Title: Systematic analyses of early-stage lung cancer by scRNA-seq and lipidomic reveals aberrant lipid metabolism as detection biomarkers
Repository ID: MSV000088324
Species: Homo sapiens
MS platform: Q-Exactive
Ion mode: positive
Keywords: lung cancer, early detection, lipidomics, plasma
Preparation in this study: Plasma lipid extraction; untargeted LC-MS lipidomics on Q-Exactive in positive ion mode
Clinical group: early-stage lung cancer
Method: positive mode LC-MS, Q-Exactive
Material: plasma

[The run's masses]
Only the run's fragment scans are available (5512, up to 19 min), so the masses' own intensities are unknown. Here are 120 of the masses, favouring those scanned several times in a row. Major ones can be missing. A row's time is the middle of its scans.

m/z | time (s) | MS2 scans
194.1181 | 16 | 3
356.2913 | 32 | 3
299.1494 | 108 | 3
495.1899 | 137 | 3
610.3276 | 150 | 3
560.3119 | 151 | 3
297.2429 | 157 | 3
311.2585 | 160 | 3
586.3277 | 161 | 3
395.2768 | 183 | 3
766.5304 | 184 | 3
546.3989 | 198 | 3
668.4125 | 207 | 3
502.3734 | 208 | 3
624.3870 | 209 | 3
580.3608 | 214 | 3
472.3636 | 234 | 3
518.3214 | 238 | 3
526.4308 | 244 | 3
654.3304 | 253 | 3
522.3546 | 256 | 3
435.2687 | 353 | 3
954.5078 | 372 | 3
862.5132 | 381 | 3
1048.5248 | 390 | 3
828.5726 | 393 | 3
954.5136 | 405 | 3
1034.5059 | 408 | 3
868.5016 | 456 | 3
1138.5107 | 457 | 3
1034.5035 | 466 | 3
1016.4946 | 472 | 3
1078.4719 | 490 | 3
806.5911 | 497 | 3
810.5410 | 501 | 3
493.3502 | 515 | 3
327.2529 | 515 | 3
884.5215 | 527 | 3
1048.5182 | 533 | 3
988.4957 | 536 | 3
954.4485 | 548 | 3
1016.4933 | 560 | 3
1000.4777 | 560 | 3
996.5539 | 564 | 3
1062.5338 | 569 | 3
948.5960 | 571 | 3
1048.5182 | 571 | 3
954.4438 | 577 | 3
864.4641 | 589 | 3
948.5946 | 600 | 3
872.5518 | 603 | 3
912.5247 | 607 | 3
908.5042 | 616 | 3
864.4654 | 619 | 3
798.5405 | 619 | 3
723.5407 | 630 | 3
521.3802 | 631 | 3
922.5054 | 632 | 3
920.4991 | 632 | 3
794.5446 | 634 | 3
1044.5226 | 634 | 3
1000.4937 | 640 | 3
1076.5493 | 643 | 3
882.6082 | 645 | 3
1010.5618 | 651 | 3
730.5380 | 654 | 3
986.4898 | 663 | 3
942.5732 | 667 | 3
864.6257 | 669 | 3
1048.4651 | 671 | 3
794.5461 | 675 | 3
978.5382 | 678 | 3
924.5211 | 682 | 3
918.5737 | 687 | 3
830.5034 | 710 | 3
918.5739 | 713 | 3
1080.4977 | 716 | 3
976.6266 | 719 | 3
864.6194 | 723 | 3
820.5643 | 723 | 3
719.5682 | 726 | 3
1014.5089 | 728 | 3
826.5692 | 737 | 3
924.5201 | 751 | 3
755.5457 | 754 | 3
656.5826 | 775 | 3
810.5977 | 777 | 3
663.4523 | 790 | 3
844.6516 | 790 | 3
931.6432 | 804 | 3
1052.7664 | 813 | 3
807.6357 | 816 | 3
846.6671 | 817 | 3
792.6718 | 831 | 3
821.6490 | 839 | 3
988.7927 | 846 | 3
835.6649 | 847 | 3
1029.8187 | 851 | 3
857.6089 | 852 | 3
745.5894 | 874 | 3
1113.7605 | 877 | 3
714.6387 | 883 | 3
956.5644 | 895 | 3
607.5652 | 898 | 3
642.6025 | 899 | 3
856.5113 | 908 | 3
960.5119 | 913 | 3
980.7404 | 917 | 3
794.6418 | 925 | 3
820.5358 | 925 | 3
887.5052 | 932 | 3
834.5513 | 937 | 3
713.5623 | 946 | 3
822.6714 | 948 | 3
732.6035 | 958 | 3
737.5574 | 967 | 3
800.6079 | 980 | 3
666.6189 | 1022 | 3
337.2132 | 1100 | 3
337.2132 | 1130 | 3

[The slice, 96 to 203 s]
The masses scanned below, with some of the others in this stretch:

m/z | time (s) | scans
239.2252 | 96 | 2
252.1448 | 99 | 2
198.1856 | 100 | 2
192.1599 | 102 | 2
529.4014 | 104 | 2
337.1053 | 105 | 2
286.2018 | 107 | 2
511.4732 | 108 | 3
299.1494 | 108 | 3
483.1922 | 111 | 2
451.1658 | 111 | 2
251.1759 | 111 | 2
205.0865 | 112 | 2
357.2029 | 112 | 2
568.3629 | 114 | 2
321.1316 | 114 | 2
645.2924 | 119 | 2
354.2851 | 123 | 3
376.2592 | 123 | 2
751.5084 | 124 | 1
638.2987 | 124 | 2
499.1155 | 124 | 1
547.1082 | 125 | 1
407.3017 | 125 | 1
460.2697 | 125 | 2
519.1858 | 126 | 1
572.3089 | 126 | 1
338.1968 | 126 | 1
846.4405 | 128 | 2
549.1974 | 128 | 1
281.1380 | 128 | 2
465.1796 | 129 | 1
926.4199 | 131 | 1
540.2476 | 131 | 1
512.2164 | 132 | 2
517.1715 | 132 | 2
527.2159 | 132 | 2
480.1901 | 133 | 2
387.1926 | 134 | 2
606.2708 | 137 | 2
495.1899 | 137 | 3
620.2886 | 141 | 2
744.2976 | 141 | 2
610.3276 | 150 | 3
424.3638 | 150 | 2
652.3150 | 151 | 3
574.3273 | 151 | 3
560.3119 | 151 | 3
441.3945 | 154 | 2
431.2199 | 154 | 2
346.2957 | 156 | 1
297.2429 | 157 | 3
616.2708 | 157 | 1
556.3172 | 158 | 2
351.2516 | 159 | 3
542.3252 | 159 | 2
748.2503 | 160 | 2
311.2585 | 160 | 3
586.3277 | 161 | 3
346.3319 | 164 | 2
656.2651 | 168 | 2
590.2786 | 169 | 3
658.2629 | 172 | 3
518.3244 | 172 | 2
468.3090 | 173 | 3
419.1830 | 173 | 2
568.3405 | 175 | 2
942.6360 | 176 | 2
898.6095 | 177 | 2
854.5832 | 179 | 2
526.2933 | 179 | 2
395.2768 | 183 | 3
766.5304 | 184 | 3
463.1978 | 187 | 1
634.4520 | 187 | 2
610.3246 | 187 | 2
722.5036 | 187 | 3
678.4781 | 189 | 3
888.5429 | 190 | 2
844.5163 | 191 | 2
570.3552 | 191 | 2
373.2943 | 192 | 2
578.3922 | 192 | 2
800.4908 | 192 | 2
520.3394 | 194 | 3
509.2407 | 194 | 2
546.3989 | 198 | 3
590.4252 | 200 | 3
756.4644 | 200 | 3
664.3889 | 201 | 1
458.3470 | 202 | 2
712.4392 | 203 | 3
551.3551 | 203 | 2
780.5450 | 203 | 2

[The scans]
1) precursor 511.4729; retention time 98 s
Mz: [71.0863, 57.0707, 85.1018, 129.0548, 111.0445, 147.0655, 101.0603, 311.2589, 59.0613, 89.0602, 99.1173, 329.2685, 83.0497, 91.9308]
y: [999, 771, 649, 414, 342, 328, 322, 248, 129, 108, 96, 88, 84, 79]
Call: Composition C32H63O4+; not identified further. Class: Fatty Acyls.
Peaks: 57.0707 = C4H9+; 71.0863 = C5H11+; 83.0497 = C5H7O+; 85.1018 = C6H13+; 99.1173 = C7H15+; 101.0603 = C5H9O2+; 111.0445 = C6H7O2+; 129.0548 = C6H9O3+; 147.0655 = C6H11O4+; 311.2589 = C19H35O3+; 329.2685 = C19H37O4+ (loss of C13H26)

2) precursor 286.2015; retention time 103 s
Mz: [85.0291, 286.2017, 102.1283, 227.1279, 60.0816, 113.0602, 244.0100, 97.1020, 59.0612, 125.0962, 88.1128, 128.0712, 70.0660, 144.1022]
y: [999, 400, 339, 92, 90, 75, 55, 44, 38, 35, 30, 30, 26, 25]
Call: Level 3: CAR 8:1 | C15H27NO4 | [M+H]+.
Peaks: 60.0816 = C3H10N+; 85.0291 = C4H5O2+; 97.1020 = C7H13+ (loss of C8H15NO4); 102.1283 = C6H16N+ (loss of C9H12O4); 113.0602 = C6H9O2+ (loss of C9H19NO2); 227.1279 = C12H19O4+ (loss of C3H9N); 286.2017 = precursor

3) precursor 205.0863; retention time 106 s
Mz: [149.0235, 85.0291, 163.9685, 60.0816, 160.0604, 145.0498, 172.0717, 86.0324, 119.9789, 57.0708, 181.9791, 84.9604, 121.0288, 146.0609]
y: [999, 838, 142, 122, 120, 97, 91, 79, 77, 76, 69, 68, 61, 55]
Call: Composition C12H13O3+; not identified further.
Peaks: 57.0708 = C4H9+ (loss of C8H4O3); 85.0291 = C4H5O2+ (loss of C8H8O); 121.0288 = C7H5O2+ (loss of C5H8O); 149.0235 = C8H5O3+ (loss of C4H8)

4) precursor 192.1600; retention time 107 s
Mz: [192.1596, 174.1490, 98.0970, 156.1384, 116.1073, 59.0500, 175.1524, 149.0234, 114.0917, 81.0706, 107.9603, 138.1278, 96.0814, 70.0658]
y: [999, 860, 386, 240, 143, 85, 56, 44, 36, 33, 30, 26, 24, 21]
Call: Level 2: Triisopropanolamine | C9H21NO3 | [M+H]+ | CC(O)CN(CC(C)O)CC(C)O.
Peaks: 59.0500 = C3H7O+ (loss of C6H15NO2); 81.0706 = C6H9+; 96.0814 = C6H10N+; 98.0970 = C6H12N+; 114.0917 = C6H12NO+; 116.1073 = C6H14NO+ (loss of C3H8O2); 138.1278 = C9H16N+ (loss of 3 H2O); 156.1384 = C9H18NO+ (loss of 2 H2O); 174.1490 = C9H20NO2+ (loss of H2O); 192.1596 = precursor

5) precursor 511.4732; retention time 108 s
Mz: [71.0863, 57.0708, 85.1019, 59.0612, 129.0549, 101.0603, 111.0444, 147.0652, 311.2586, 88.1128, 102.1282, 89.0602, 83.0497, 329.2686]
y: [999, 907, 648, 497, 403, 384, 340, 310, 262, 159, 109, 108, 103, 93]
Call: Composition C32H63O4+; not identified further. Class: Fatty Acyls.
Peaks: 57.0708 = C4H9+; 71.0863 = C5H11+; 83.0497 = C5H7O+; 85.1019 = C6H13+; 101.0603 = C5H9O2+; 111.0444 = C6H7O2+; 129.0549 = C6H9O3+; 147.0652 = C6H11O4+; 311.2586 = C19H35O3+; 329.2686 = C19H37O4+ (loss of C13H26)

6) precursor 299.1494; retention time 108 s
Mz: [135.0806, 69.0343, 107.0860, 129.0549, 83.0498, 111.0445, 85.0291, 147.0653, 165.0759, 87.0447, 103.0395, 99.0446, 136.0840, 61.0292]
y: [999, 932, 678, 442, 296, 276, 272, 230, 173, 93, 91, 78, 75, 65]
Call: C15H23O6+; most likely C15H22O6 as [M+H]+. No structure assigned.
Structure candidates for C15H22O6 [M+H]+, most likely first: Cc1ccc(C2OCC(O)C(C(O)C(O)CO)O2)cc1C (14%); Cc1ccc(C2OC(CO)C(O)C(C(O)CO)O2)cc1C (11%); Cc1ccc(C2OCC(O)C(C(O)C(O)CO)O2)c(C)c1 (5%); none of these (70%)
Peaks: 61.0292 = C2H5O2+; 69.0343 = C4H5O+; 83.0498 = C5H7O+; 85.0291 = C4H5O2+; 87.0447 = C4H7O2+; 99.0446 = C5H7O2+; 103.0395 = C4H7O3+ (loss of C11H16O3); 107.0860 = C8H11+ (loss of C7H12O6); 111.0445 = C6H7O2+ (loss of C9H16O4); 129.0549 = C6H9O3+ (loss of C9H14O3); 135.0806 = C9H11O+ (loss of C6H12O5); 147.0653 = C6H11O4+ (loss of C9H12O2); 165.0759 = C6H13O5+ (loss of C9H10O)

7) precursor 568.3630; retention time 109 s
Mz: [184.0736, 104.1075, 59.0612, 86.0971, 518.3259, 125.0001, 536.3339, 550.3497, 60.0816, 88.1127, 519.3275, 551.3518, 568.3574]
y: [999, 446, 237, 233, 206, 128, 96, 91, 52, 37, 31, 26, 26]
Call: C27H55NO9P+; most likely C27H54NO9P as [M+H]+. No structure assigned. Class: Glycerophospholipids.
Structure candidates for C27H54NO9P [M+H]+, most likely first: COC(=O)CCCCCCCCCCCCCCCCC(=O)OCC(O)COP(=O)([O-])OCC[N+](C)(C)C (in silico) (14%); none of these (86%)
Peaks: 60.0816 = C3H10N+; 86.0971 = C5H12N+; 104.1075 = C5H14NO+; 125.0001 = C2H6O4P+; 518.3259 = C26H49NO7P+; 536.3339 = C26H51NO8P+ (loss of CH4O); 550.3497 = C27H53NO8P+ (loss of H2O); 568.3574 = precursor

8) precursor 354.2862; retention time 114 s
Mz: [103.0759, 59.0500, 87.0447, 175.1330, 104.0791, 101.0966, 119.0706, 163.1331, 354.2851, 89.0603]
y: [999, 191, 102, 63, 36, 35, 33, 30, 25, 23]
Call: C17H40NO6+; most likely C17H36O6 as [M+NH4]+. No structure assigned. Class: Organooxygen compounds.
Structure candidates for C17H36O6 [M+NH4]+, most likely first: CCCCOCCOCCOCOCCOCCOCCCC (42%); none of these (58%)
Peaks: 59.0500 = C3H7O+; 87.0447 = C4H7O2+; 103.0759 = C5H11O2+; 175.1330 = C9H19O3+; 354.2851 = precursor

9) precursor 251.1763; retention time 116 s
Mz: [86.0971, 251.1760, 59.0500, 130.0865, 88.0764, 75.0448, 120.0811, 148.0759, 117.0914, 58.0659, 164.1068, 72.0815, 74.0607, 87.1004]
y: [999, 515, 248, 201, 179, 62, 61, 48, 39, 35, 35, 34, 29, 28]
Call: C14H22N2O2, seen as [M+H]+. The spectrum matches Lidocaine-N-Oxide, CC[N+]([O-])(CC)CC(=O)Nc1c(C)cccc1C (MSI level 2). (Organic acids and derivatives / Carboxylic acids and derivatives).
Peaks: 58.0659 = C3H8N+ (loss of C11H15NO2); 72.0815 = C4H10N+ (loss of C10H13NO2); 74.0607 = C3H8NO+ (loss of C11H15NO); 86.0971 = C5H12N+ (loss of C9H11NO2); 88.0764 = C4H10NO+ (*[N+]([O-])(CC)CC); 120.0811 = C8H10N+ (*Nc1c(C)cccc1C); 130.0865 = C6H12NO2+ (*C(=O)C[N+]([O-])(CC)CC); 148.0759 = C9H10NO+ (*C(=O)Nc1c(C)cccc1C); 164.1068 = C10H14NO+ (*CC(=O)Nc1c(C)cccc1C); 251.1760 = precursor

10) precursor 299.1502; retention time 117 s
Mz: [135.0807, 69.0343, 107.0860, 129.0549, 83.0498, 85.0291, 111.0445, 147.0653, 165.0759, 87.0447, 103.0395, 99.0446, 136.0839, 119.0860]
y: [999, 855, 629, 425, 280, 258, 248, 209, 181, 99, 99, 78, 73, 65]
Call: C15H23O6+; most likely C15H22O6 as [M+H]+. No structure assigned.
Structure candidates for C15H22O6 [M+H]+, most likely first: Cc1ccc(C2OCC(O)C(C(O)C(O)CO)O2)cc1C (14%); Cc1ccc(C2OC(CO)C(O)C(C(O)CO)O2)cc1C (11%); Cc1ccc(C2OCC(O)C(C(O)C(O)CO)O2)c(C)c1 (5%); none of these (70%)
Peaks: 69.0343 = C4H5O+; 83.0498 = C5H7O+; 85.0291 = C4H5O2+; 87.0447 = C4H7O2+; 99.0446 = C5H7O2+; 103.0395 = C4H7O3+ (loss of C11H16O3); 107.0860 = C8H11+ (loss of C7H12O6); 111.0445 = C6H7O2+ (loss of C9H16O4); 119.0860 = C9H11+ (loss of C6H12O6); 129.0549 = C6H9O3+ (loss of C9H14O3); 135.0807 = C9H11O+ (loss of C6H12O5); 147.0653 = C6H11O4+ (loss of C9H12O2); 165.0759 = C6H13O5+ (loss of C9H10O)

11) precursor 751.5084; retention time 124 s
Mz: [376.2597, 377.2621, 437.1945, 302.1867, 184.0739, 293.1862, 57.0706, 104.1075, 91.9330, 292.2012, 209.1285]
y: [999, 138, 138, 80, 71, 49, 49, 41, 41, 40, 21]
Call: Tentative composition C42H67N6O6+.
Peaks: 57.0706 = C4H9+; 104.1075 = C5H14NO+; 293.1862 = C16H25N2O3+; 302.1867 = C17H24N3O2+; 437.1945 = C22H25N6O4+

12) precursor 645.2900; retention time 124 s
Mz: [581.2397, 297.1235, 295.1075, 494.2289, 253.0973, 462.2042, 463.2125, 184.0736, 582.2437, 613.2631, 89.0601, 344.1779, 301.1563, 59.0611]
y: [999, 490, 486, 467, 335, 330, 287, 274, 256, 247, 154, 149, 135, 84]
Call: C35H41N4O8+; most likely C35H40N4O8 as [M+H]+. No structure assigned.
Structure candidates for C35H40N4O8 [M+H]+, most likely first: C=CC1=C(C)C(=C(OC)c2[nH]c(C(OC)c3[nH]c(C=C4NC(=O)C(C)=C4C=C)c(C)c3CCC(=O)O)c(CCC(=O)O)c2C)NC1=O (19%); none of these (81%)
Peaks: 59.0611 = C2H7N2+; 253.0973 = C15H13N2O2+; 295.1075 = C17H15N2O3+; 297.1235 = C17H17N2O3+; 301.1563 = C17H21N2O3+; 344.1779 = C22H22N3O+; 462.2042 = C26H28N3O5+ (loss of C9H13NO3); 494.2289 = C27H32N3O6+ (loss of C8H9NO2); 581.2397 = C33H33N4O6+

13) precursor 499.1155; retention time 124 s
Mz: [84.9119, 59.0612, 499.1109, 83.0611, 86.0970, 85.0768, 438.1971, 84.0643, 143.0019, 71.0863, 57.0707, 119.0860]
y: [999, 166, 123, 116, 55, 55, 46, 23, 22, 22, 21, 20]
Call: Low-mass fragments fit 86.0970 C5H12N+, 85.0768 C4H9N2+, 83.0611 C4H7N2+, 59.0612 C2H7N2+. No confident formula. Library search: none.

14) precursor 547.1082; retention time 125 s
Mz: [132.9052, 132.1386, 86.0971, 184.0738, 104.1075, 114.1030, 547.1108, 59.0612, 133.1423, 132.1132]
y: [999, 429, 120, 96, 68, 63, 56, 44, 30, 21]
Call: Low-mass fragments fit 132.1386 C7H18NO+, 104.1075 C5H14NO+, 86.0971 C5H12N+. No confident formula. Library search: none.

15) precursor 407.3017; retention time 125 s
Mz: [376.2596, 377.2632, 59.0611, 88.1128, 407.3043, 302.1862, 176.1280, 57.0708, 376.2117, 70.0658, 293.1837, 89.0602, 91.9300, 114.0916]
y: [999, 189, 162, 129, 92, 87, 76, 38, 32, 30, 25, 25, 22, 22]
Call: Neutral losses: CH5N to 376.2596. Low-mass fragments fit 88.1128 C5H14N+, 59.0611 C2H7N2+. Formula candidates: C22H39N4O3+ 0.12. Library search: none.

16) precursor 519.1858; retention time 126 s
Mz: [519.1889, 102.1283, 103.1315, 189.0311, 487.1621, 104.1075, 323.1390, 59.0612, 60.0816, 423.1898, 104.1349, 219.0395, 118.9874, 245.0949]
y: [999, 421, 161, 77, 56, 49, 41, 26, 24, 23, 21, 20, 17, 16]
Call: Neutral losses: CH4O to 487.1621. Low-mass fragments fit 104.1075 C5H14NO+, 102.1283 C6H16N+, 60.0816 C3H10N+, 59.0612 C2H7N2+. No confident formula. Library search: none.

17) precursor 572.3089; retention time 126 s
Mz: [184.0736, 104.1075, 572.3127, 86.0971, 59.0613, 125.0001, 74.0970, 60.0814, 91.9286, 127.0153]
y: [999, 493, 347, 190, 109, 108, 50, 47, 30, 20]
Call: Low-mass fragments fit 104.1075 C5H14NO+, 86.0971 C5H12N+, 59.0613 C2H7N2+. Possible markers: 104.1075 (choline). No confident formula. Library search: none.

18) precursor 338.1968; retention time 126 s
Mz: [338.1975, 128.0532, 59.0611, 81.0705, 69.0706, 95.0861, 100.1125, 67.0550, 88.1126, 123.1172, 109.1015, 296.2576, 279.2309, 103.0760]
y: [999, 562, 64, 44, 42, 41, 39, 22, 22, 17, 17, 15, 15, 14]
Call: Tentative composition C18H28NO5+. This spectrum alone may not be enough to confirm it.

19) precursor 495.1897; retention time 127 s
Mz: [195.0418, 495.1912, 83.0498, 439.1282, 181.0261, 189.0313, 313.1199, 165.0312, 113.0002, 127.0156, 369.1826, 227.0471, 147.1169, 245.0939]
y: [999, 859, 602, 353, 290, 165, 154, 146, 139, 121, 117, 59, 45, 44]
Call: Neutral losses: C4H8 to 439.1282. Low-mass fragments fit 83.0498 C5H7O+. Formula candidates: C21H37O9P2+ 0.24. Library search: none.

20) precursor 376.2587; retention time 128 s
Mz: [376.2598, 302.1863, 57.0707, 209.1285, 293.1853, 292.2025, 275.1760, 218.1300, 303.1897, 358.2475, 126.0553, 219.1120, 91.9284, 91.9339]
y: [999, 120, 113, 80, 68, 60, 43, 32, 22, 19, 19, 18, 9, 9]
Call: Likely CC(C)(C)C(=O)Nc1cc(NC(=O)C(C)(C)C)cc(NC(=O)C(C)(C)C)c1 (C21H33N3O3, [M+H]+). Class: Benzene and substituted derivatives.
Structure candidates for C21H33N3O3 [M+H]+, most likely first: CC(C)(C)C(=O)Nc1cc(NC(=O)C(C)(C)C)cc(NC(=O)C(C)(C)C)c1 (74%); none of these (26%)
Peaks: 57.0707 = C4H9+ (*C(C)(C)C); 126.0553 = C6H8NO2+; 209.1285 = C11H17N2O2+ (loss of C10H17NO); 218.1300 = C12H16N3O+ (loss of C9H18O2); 275.1760 = C16H23N2O2+ (*c1cc(NC(=O)C(C)(C)C)cc(NC(=O)C(C)(C)C)c1); 292.2025 = C16H26N3O2+ (*Nc1cc(NC(=O)C(C)(C)C)cc(NC(=O)C(C)(C)C)c1); 302.1863 = C17H24N3O2+ (loss of C4H10O); 376.2598 = precursor

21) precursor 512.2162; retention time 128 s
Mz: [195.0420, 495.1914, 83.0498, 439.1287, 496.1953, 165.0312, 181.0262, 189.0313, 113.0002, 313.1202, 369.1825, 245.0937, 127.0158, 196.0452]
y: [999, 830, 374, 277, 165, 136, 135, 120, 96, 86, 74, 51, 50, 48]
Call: Neutral losses: NH3 to 495.1914. Low-mass fragments fit 83.0498 C5H7O+. Formula candidates: C24H35ClN3O7+ 0.09. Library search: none.

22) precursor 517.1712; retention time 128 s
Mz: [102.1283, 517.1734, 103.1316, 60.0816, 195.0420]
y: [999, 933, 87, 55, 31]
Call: Low-mass fragments fit 102.1283 C6H16N+, 60.0816 C3H10N+. No confident formula. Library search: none.

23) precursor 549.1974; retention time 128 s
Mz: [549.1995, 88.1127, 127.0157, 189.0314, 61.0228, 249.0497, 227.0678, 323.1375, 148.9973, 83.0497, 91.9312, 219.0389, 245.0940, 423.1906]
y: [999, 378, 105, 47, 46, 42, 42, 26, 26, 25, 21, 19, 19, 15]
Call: Tentative composition C22H40NaO10P2+. Another ion of the same compound would help confirm this.

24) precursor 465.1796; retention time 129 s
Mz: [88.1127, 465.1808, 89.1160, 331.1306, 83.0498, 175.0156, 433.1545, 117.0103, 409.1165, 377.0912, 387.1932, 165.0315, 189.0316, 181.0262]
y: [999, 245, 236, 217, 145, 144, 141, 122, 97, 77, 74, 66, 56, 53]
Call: Tentative composition C20H35O8P2+. Another ion of the same compound would help confirm this. Much of the strong signal is not assigned to this ion.

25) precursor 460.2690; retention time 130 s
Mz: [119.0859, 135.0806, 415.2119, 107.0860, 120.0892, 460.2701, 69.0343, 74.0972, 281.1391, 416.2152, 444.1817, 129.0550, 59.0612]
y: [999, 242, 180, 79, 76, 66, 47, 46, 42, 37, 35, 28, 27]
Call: Neutral losses: C2H7N to 415.2119. Low-mass fragments fit 119.0859 C9H11+, 107.0860 C8H11+. No confident formula. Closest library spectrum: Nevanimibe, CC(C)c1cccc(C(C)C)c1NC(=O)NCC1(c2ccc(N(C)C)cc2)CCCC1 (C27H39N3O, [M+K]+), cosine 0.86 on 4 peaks; too weak to name it.

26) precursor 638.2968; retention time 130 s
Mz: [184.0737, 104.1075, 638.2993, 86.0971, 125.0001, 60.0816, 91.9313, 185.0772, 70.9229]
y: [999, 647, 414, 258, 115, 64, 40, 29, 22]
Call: Low-mass fragments fit 104.1075 C5H14NO+, 86.0971 C5H12N+, 60.0816 C3H10N+. Possible markers: 104.1075 (choline). No confident formula. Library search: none.

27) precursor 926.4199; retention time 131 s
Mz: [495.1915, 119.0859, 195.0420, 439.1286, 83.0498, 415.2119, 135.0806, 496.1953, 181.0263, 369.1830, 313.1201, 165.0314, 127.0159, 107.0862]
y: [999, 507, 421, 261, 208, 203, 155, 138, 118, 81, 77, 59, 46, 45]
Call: Low-mass fragments fit 119.0859 C9H11+, 83.0498 C5H7O+. No confident formula. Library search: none.

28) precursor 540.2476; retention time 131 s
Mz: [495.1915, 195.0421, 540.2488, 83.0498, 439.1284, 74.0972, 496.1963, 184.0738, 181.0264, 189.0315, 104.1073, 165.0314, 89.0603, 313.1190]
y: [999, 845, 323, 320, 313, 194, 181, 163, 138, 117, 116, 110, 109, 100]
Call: Neutral losses: C2H7N to 495.1915. Low-mass fragments fit 104.1073 C5H14NO+, 89.0603 C4H9O2+, 83.0498 C5H7O+, 74.0972 C4H12N+. No confident formula. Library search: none.

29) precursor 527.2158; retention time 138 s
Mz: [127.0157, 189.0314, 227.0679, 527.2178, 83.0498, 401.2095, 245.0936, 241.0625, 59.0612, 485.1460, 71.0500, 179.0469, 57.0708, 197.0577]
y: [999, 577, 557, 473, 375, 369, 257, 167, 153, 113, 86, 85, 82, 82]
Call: C22H41O10P2+; most likely C22H40O10P2 as [M+H]+. No structure assigned.
Structure candidates for C22H40O10P2 [M+H]+, most likely first: COP(=O)(OC)OCC(CO)(CO)COP(=O)(OC)Oc1ccc(C(C)(C)C)cc1C(C)(C)C (in silico) (14%); none of these (86%)
Peaks: 57.0708 = C4H9+; 71.0500 = C4H7O+; 83.0498 = C5H7O+; 127.0157 = C2H8O4P+; 179.0469 = C6H12O4P+; 189.0314 = C7H10O4P+; 197.0577 = C6H14O5P+; 227.0679 = C7H16O6P+; 241.0625 = C11H14O4P+; 245.0936 = C11H18O4P+; 401.2095 = C20H34O6P+ (loss of C2H7O4P); 527.2178 = precursor

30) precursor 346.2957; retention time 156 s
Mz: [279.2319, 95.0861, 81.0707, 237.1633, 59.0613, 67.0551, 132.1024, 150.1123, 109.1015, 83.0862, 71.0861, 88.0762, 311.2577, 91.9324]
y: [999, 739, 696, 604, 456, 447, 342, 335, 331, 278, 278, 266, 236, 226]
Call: Composition C19H40NO4+; not identified further. Class: Fatty Acyls.
Peaks: 67.0551 = C5H7+; 71.0861 = C5H11+; 81.0707 = C6H9+; 83.0862 = C6H11+; 95.0861 = C7H11+; 109.1015 = C8H13+; 150.1123 = C6H16NO3+ (loss of C13H24O); 279.2319 = C18H31O2+; 311.2577 = C19H35O3+ (loss of H2O + NH3)

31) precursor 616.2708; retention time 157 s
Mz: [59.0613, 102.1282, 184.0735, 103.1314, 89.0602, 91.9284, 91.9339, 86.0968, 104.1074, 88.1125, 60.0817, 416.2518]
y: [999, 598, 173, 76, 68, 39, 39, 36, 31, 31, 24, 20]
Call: Low-mass fragments fit 102.1282 C6H16N+, 89.0602 C4H9O2+, 59.0613 C2H7N2+. No confident formula. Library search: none.

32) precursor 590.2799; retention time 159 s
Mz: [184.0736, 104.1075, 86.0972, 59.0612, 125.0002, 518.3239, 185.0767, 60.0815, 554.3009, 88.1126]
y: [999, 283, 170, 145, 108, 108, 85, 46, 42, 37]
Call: Formula candidates: C32H45KN3O3S+ 0.58. Top candidate: [M+K]+ of C32H45N3O3S. Assuming C32H45KN3O3S+: fragment formulas: 125.0002 C4H6KO2+, 104.1075 C5H14NO+, 86.0972 C5H12N+, 60.0815 C3H10N+, 59.0612 C2H7N2+. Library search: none.

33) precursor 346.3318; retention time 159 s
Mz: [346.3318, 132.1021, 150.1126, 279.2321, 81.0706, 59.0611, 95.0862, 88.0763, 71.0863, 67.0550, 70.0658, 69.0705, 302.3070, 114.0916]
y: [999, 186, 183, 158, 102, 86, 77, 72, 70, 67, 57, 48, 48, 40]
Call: C20H44NO3+; most likely C20H44NO3 as [M]+. No structure assigned.
Structure candidates, most likely first: tris(2-hydroxyethyl)-tetradecylazanium, CCCCCCCCCCCCCC[N+](CCO)(CCO)CCO as [M]+ (36%); 2-[2-hydroxyethyl(2-tetradecoxyethyl)amino]ethanol, CCCCCCCCCCCCCCOCCN(CCO)CCO as [M+H]+ (5%); none of these (59%)
Peaks: 67.0550 = C5H7+; 69.0705 = C5H9+; 70.0658 = C4H8N+; 71.0863 = C5H11+; 81.0706 = C6H9+; 88.0763 = C4H10NO+; 95.0862 = C7H11+; 114.0916 = C6H12NO+; 132.1021 = C6H14NO2+; 150.1126 = C6H16NO3+ (loss of C14H28); 302.3070 = C18H40NO2+ (loss of C2H4O); 346.3318 = precursor

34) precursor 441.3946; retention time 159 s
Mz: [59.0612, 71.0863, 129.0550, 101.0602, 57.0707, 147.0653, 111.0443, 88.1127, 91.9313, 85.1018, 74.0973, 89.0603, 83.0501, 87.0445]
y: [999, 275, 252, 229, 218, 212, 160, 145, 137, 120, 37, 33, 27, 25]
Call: C27H53O4+; most likely C27H52O4 as [M+H]+. No structure assigned. Class: Fatty Acyls.
Structure candidates for C27H52O4 [M+H]+, most likely first: CCCCCCCCCCCCCOC(=O)CCCCC(=O)OCCCCCCCC (in silico) (14%); none of these (86%)
Peaks: 57.0707 = C4H9+; 71.0863 = C5H11+; 85.1018 = C6H13+; 101.0602 = C5H9O2+; 111.0443 = C6H7O2+; 129.0550 = C6H9O3+; 147.0653 = C6H11O4+

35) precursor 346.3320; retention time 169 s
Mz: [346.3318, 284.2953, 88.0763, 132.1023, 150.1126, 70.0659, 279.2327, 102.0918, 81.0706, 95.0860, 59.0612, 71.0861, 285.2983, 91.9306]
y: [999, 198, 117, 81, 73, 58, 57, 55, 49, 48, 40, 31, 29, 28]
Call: Composition C20H44NO3+; not identified further.
Peaks: 70.0659 = C4H8N+; 71.0861 = C5H11+; 81.0706 = C6H9+; 88.0763 = C4H10NO+; 95.0860 = C7H11+; 102.0918 = C5H12NO+; 132.1023 = C6H14NO2+; 150.1126 = C6H16NO3+ (loss of C14H28); 284.2953 = C18H38NO+ (loss of C2H6O2); 346.3318 = precursor

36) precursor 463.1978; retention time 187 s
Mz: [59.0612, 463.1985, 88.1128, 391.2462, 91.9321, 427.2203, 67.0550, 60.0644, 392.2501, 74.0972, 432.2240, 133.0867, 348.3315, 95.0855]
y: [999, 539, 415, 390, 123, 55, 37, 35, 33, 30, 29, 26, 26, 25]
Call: Low-mass fragments fit 88.1128 C5H14N+, 59.0612 C2H7N2+. Formula candidates: C19H33KN6O3P+ 0.14. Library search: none.

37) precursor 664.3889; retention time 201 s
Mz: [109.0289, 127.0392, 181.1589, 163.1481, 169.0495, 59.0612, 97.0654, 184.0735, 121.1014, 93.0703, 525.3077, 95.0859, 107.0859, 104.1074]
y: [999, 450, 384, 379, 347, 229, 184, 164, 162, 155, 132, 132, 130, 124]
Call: C32H58NO13+; most likely C32H54O13 as [M+NH4]+. No structure assigned.
Peaks: 93.0703 = C7H9+; 95.0859 = C7H11+; 97.0654 = C6H9O+; 107.0859 = C8H11+; 109.0289 = C6H5O2+; 121.1014 = C9H13+; 127.0392 = C6H7O3+; 163.1481 = C12H19+; 169.0495 = C8H9O4+; 181.1589 = C12H21O+

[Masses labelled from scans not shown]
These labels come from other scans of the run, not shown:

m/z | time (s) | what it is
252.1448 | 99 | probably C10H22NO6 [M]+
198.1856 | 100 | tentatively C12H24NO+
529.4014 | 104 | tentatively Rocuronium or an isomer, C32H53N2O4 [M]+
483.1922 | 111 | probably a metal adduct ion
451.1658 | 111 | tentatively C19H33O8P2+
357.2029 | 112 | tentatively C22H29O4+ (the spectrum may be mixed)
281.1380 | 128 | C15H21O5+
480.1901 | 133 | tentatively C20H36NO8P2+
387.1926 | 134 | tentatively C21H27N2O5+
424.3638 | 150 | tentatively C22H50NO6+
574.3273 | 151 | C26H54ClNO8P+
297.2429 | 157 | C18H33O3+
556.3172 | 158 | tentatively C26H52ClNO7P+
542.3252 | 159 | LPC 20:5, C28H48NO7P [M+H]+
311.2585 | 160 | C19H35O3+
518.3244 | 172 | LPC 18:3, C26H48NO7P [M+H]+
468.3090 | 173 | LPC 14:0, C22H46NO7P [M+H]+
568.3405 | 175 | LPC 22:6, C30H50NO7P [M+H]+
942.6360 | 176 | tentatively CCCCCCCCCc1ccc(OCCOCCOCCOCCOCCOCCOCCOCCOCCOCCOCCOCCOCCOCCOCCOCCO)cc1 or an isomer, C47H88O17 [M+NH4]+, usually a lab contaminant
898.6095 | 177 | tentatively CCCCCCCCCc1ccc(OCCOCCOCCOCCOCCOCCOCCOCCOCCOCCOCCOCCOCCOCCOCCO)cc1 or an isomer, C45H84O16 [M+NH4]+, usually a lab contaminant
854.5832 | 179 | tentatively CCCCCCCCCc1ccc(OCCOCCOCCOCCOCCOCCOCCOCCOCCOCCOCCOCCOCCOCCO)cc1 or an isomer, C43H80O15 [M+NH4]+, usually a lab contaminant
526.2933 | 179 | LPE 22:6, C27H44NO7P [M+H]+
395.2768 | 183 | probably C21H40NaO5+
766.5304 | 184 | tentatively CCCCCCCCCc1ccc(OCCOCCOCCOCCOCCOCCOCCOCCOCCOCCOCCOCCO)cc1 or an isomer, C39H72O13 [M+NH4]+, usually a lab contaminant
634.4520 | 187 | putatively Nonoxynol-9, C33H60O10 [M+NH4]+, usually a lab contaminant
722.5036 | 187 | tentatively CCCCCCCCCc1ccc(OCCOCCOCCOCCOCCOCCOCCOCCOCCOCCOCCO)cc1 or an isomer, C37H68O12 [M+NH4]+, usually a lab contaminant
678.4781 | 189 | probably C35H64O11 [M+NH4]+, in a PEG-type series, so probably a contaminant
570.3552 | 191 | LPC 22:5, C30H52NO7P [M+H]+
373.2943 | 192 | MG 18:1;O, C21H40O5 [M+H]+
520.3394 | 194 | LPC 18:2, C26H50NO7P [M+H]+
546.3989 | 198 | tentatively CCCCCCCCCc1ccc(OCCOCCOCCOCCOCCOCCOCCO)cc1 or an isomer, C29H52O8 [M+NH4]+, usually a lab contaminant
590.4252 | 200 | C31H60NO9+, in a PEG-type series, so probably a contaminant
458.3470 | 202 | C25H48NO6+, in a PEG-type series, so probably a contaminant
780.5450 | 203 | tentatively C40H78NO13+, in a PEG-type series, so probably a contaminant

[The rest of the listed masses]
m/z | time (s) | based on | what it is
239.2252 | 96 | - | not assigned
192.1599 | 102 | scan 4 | putatively Triisopropanolamine, C9H21NO3 [M+H]+, usually a lab contaminant
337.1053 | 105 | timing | probably [M+K]+ of the molecule that gives 299.1494 (C15H22O6)
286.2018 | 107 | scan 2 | CAR 8:1, C15H27NO4 [M+H]+
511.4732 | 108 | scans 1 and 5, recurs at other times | C32H63O4+ (perhaps background, or a peak's tail)
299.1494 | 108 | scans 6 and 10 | probably C15H22O6 [M+H]+
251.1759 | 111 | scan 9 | putatively Lidocaine-N-Oxide, C14H22N2O2 [M+H]+
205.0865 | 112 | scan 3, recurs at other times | C12H13O3+ (perhaps background, or a peak's tail)
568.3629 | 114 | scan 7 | probably C27H54NO9P [M+H]+
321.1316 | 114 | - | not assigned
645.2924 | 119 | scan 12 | probably C35H40N4O8 [M+H]+
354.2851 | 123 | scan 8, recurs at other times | probably C17H36O6 [M+NH4]+ (perhaps background, or a peak's tail)
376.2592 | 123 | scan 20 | likely CC(C)(C)C(=O)Nc1cc(NC(=O)C(C)(C)C)cc(NC(=O)C(C)(C)C)c1, C21H33N3O3 [M+H]+, usually a lab contaminant
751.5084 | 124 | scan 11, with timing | probably [2M+H]+ of the molecule that gives 376.2592 (C21H33N3O3), usually a lab contaminant
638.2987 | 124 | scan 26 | not assigned
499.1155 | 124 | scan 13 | not assigned
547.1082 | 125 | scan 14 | not assigned
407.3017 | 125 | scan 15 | not assigned
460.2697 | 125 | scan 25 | not assigned
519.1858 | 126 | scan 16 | not assigned
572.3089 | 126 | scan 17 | not assigned
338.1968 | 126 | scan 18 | tentatively C18H28NO5+
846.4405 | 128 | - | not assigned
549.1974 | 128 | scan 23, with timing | probably [M+Na]+ of the molecule that gives 527.2159 (C22H40O10P2)
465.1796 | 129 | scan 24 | tentatively C20H35O8P2+ (the spectrum may be mixed)
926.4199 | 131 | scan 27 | not assigned
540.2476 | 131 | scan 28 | not assigned
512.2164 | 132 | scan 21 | not assigned
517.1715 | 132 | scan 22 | not assigned
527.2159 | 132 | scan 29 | probably C22H40O10P2 [M+H]+
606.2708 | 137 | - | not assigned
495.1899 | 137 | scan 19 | not assigned
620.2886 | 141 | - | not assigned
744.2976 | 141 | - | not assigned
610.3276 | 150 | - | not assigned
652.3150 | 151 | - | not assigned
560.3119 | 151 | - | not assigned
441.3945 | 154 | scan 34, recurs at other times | probably C27H52O4 [M+H]+ (perhaps background, or a peak's tail)
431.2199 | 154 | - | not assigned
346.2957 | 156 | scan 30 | C19H40NO4+
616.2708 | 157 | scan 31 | not assigned
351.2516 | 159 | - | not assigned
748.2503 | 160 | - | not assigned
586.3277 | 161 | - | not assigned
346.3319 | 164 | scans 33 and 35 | probably C20H44NO3 [M]+
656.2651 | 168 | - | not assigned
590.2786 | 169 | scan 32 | not assigned
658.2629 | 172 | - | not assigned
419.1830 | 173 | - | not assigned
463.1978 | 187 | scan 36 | not assigned
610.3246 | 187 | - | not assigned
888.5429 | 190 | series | likely an ethoxylated polymer, in a series 44.026 Da apart in neutral mass
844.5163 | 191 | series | likely an ethoxylated polymer, in a series 44.026 Da apart in neutral mass
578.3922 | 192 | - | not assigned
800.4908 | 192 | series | likely an ethoxylated polymer, in a series 44.026 Da apart in neutral mass
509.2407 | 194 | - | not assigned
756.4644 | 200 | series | likely an ethoxylated polymer, in a series 44.026 Da apart in neutral mass
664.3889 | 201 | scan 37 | probably C32H54O13 [M+NH4]+
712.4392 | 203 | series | likely an ethoxylated polymer, in a series 44.026 Da apart in neutral mass
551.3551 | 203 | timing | probably [M+Na]+ of the molecule that gives 546.3989 (tentatively CCCCCCCCCc1ccc(OCCOCCOCCOCCOCCOCCOCCO)cc1 or an isomer), usually a lab contaminant

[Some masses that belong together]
- At 108 s, 2 masses probably come from one molecule, C15H22O6: 299.1494 [M+H]+ and 337.1053 [M+K]+.
- At 123 s, 2 masses probably come from one molecule, likely CC(C)(C)C(=O)Nc1cc(NC(=O)C(C)(C)C)cc(NC(=O)C(C)(C)C)c1 (C21H33N3O3), usually a lab contaminant: 376.2592 [M+H]+ and 751.5084 [2M+H]+.
- At 132 s, 2 masses probably come from one molecule, C22H40O10P2: 527.2159 [M+H]+ and 549.1974 [M+Na]+.
- At 198 s, 2 masses probably come from one molecule, tentatively CCCCCCCCCc1ccc(OCCOCCOCCOCCOCCOCCOCCO)cc1 or an isomer (C29H52O8), usually a lab contaminant: 546.3989 [M+NH4]+ and 551.3551 [M+Na]+.